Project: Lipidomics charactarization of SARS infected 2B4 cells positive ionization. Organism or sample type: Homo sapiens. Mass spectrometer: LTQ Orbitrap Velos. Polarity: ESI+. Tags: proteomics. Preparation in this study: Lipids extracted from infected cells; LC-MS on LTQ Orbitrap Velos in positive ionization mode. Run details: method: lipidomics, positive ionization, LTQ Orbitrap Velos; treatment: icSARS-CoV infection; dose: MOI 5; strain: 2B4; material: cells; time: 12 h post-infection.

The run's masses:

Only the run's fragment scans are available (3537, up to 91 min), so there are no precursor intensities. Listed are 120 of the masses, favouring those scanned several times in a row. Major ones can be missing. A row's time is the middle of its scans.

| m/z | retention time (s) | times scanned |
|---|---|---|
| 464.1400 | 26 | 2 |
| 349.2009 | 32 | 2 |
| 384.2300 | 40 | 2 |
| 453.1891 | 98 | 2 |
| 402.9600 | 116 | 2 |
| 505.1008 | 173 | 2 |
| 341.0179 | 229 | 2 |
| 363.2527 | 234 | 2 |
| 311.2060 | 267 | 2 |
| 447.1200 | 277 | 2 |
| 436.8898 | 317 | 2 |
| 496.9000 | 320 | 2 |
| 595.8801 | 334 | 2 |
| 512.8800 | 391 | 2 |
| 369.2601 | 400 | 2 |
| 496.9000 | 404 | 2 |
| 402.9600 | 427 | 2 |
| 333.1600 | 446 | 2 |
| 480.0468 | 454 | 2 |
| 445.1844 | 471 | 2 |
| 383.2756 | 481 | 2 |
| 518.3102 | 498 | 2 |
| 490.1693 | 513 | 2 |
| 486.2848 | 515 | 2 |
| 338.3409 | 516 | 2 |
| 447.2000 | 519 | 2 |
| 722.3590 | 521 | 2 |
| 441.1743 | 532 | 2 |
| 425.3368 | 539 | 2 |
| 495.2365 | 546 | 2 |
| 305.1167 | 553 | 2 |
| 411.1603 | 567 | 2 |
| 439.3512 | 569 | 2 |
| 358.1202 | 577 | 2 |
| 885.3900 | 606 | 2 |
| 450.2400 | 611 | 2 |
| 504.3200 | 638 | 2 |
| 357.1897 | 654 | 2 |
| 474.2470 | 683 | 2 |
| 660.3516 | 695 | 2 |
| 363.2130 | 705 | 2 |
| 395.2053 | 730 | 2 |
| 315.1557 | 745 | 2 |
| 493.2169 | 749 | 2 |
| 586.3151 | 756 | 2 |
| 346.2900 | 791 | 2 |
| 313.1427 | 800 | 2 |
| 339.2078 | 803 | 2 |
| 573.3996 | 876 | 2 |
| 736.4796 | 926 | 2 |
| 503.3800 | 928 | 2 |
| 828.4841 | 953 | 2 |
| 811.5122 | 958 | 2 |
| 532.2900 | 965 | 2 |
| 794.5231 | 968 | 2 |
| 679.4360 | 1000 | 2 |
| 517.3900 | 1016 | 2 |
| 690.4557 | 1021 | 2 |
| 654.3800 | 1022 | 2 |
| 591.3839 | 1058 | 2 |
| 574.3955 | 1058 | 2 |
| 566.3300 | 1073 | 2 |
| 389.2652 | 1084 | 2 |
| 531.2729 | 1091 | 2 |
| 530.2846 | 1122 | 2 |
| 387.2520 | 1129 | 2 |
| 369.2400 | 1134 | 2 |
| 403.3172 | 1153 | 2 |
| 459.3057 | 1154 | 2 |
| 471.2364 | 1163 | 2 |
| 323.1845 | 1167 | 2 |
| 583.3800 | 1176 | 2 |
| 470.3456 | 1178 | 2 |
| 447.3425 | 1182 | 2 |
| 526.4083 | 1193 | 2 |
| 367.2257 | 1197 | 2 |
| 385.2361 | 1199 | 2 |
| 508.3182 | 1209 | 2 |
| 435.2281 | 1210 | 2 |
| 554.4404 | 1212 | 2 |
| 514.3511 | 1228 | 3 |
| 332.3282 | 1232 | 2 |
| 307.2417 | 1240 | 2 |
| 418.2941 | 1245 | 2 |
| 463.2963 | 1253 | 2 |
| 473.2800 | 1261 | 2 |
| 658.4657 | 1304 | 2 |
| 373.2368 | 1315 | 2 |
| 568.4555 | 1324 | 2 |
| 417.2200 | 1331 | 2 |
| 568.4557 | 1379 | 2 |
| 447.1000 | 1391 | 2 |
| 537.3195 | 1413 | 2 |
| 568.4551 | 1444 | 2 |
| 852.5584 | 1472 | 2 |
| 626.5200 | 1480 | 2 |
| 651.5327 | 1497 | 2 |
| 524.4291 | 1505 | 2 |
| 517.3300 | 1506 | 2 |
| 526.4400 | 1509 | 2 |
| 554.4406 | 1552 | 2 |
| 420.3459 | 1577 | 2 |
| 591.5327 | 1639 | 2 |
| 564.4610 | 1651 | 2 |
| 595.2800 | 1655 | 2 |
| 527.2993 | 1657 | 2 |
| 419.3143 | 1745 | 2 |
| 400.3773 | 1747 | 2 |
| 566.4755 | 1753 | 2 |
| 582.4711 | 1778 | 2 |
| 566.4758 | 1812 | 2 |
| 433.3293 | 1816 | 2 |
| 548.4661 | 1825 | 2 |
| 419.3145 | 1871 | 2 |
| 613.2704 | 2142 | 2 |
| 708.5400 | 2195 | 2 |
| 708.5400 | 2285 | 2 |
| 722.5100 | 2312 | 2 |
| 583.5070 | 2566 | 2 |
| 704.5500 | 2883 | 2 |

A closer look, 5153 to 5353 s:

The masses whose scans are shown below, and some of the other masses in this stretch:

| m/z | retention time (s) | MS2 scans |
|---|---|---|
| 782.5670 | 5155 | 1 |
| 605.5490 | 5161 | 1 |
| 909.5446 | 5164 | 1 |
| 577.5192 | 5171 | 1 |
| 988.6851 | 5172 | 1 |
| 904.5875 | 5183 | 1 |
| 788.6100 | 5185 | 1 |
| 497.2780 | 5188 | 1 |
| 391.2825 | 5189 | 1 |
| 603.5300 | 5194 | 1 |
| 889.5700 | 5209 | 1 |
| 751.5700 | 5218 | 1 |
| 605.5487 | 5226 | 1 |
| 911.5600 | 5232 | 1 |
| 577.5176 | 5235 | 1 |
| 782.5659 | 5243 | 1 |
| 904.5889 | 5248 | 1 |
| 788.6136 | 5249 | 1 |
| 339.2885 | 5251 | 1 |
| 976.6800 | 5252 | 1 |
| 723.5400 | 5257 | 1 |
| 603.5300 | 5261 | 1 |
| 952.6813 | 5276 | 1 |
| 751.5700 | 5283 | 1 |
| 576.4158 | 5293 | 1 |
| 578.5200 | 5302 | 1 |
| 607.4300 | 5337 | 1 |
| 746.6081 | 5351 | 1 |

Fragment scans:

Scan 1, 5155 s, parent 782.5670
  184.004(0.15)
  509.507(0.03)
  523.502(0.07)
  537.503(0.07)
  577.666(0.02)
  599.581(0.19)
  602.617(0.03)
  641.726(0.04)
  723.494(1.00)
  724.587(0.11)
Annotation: Precursor loses C3H9N to 723.494. Tentatively the lipid PC 34:1 (C42H82NO8P, [M+Na]+).

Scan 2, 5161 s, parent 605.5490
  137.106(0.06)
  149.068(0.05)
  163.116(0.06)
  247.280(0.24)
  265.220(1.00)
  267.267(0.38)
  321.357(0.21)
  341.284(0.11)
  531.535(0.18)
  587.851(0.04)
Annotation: Ion formula probably C39H73O4+.

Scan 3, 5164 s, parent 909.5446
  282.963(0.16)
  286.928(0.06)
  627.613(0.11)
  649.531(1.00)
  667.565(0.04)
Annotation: Likely formula C49H81O13P ([M+H]+, ion C49H82O13P+). This scan alone may not settle the call.

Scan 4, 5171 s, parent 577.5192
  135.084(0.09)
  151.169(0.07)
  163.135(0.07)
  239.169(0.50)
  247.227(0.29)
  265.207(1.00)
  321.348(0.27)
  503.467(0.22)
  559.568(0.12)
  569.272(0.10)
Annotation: Ion formula probably C37H69O4+. This scan alone may not settle the call. Some main peaks are unassigned, so the spectrum may be mixed.

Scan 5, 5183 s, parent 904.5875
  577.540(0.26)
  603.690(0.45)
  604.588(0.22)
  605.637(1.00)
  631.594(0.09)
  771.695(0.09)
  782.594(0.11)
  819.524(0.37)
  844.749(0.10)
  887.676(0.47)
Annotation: Ion formula probably C47H87NO13P+.

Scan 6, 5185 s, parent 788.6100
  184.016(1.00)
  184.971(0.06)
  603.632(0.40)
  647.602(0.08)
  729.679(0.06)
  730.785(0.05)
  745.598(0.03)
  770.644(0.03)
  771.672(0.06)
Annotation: Tentatively the lipid PC 36:1 (C44H86NO8P, [M+H]+). This scan alone may not settle the call.

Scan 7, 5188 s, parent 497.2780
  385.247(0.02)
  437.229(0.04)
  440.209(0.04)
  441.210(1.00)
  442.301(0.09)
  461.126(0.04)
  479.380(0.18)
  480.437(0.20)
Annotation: Composition C28H43NaO4P+; not identified further. Another ion of the same compound would help confirm this. Some main peaks are unassigned, so the spectrum may be mixed.

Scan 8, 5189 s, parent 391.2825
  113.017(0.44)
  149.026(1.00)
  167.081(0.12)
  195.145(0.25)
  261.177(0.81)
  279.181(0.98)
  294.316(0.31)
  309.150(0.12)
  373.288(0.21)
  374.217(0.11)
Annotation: Ion formula probably C24H39O4+. Some main peaks are unassigned, so the spectrum may be mixed.

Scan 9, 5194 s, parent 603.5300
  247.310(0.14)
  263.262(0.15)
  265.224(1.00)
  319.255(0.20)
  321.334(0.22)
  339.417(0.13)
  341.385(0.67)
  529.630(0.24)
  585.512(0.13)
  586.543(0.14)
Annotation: Ion formula probably C39H71O4+. This scan alone may not settle the call. Some main peaks are unassigned, so the spectrum may be mixed.

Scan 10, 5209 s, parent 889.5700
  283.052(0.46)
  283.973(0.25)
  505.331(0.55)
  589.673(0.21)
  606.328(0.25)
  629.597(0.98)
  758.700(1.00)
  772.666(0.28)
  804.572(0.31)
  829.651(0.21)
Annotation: Ion formula probably C47H84O13P+. The selected precursor is its M+2 isotope peak.

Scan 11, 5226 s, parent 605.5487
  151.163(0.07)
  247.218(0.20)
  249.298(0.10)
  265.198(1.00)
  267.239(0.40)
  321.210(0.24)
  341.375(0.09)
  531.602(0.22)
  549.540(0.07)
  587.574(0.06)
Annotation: Composition C39H73O4+; not identified further. This scan alone may not settle the call. Some main peaks are unassigned, so the spectrum may be mixed.

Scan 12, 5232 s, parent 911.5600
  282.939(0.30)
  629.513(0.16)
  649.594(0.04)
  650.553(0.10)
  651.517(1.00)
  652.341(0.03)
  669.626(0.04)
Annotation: Probably PI 40:6, C49H83O13P, as [M+H]+. This scan alone may not settle the call.

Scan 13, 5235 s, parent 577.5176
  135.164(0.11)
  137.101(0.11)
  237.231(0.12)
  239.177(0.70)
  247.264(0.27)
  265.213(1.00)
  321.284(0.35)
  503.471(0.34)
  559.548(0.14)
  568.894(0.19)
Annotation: Ion formula probably C37H69O4+. Some main peaks are unassigned, so the spectrum may be mixed.

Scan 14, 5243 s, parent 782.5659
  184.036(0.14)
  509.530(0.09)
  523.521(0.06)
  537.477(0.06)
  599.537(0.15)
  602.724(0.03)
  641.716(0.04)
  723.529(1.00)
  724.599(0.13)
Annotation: Probably PC 34:1, C42H82NO8P, as [M+Na]+. This scan alone may not settle the call.

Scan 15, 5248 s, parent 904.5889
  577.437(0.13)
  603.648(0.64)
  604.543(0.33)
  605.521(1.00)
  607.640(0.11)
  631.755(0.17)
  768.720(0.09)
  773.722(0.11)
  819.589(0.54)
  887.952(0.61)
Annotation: Ion formula probably C47H87NO13P+.

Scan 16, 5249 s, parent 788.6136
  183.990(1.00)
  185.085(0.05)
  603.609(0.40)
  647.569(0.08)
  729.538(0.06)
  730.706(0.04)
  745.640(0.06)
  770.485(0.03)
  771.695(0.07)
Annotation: Ion formula probably C44H87NO8P+. Some main peaks are unassigned, so the spectrum may be mixed.

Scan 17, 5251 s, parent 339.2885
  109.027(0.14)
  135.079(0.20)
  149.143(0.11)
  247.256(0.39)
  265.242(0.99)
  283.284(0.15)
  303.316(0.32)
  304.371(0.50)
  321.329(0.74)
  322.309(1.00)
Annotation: Composition C21H39O3+; not identified further. This scan alone may not settle the call. Some main peaks are unassigned, so the spectrum may be mixed.

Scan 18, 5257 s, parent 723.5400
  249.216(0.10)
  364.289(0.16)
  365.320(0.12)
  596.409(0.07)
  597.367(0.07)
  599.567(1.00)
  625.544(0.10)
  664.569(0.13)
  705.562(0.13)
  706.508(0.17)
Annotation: Candidate ion formulas, none certain: C41H76N2O6P+ 0.09.

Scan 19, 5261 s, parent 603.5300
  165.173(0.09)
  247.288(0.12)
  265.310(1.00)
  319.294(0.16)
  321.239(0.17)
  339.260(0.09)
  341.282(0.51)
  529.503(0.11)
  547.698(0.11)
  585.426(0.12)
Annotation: Composition C39H71O4+; not identified further. This scan alone may not settle the call. Some main peaks are unassigned, so the spectrum may be mixed.

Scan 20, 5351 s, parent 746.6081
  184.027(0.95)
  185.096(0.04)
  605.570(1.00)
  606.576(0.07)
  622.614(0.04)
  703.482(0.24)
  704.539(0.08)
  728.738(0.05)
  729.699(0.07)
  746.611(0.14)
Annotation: Candidate ion formulas, none certain: C42H85NO7P+ 0.11.

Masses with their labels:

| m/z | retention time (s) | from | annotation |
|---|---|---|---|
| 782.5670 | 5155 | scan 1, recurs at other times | tentatively PC 34:1, C42H82NO8P [M+Na]+ (perhaps background, or a peak's tail) |
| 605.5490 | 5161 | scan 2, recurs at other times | tentatively C39H73O4+ (perhaps background, or a peak's tail) |
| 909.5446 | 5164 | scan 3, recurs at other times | probably C49H81O13P [M+H]+ (perhaps background, or a peak's tail) |
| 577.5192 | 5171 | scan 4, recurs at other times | tentatively C37H69O4+ (the spectrum may be mixed) (perhaps background, or a peak's tail) |
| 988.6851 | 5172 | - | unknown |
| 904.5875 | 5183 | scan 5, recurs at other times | tentatively C47H87NO13P+ (perhaps background, or a peak's tail) |
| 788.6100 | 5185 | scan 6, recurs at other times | tentatively PC 36:1, C44H86NO8P [M+H]+ (perhaps background, or a peak's tail) |
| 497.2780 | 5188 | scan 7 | probably C28H43NaO4P+ (the spectrum may be mixed) |
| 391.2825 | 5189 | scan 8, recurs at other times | tentatively C24H39O4+ (the spectrum may be mixed) (perhaps background, or a peak's tail) |
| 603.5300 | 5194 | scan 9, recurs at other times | tentatively C39H71O4+ (the spectrum may be mixed) (perhaps background, or a peak's tail) |
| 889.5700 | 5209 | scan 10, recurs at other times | perhaps an isotope peak of C47H84O13P+ (perhaps background, or a peak's tail) |
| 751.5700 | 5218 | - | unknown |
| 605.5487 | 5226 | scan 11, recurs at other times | probably C39H73O4+ (the spectrum may be mixed) (perhaps background, or a peak's tail) |
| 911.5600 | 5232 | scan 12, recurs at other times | likely PI 40:6, C49H83O13P [M+H]+ (perhaps background, or a peak's tail) |
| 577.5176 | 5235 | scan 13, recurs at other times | tentatively C37H69O4+ (the spectrum may be mixed) (perhaps background, or a peak's tail) |
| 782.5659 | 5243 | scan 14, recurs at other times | likely PC 34:1, C42H82NO8P [M+Na]+ (perhaps background, or a peak's tail) |
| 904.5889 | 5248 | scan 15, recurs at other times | tentatively C47H87NO13P+ (perhaps background, or a peak's tail) |
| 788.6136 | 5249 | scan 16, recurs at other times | tentatively C44H87NO8P+ (the spectrum may be mixed) (perhaps background, or a peak's tail) |
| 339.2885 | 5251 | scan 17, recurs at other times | probably C21H39O3+ (the spectrum may be mixed) (perhaps background, or a peak's tail) |
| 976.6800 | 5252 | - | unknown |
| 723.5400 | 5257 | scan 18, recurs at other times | unknown (perhaps background, or a peak's tail) |
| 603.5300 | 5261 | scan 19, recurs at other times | probably C39H71O4+ (the spectrum may be mixed) (perhaps background, or a peak's tail) |
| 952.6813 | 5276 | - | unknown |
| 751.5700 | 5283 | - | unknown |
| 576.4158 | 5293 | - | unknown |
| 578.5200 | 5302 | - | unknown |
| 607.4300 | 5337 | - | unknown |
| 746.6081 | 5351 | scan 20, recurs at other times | unknown (perhaps background, or a peak's tail) |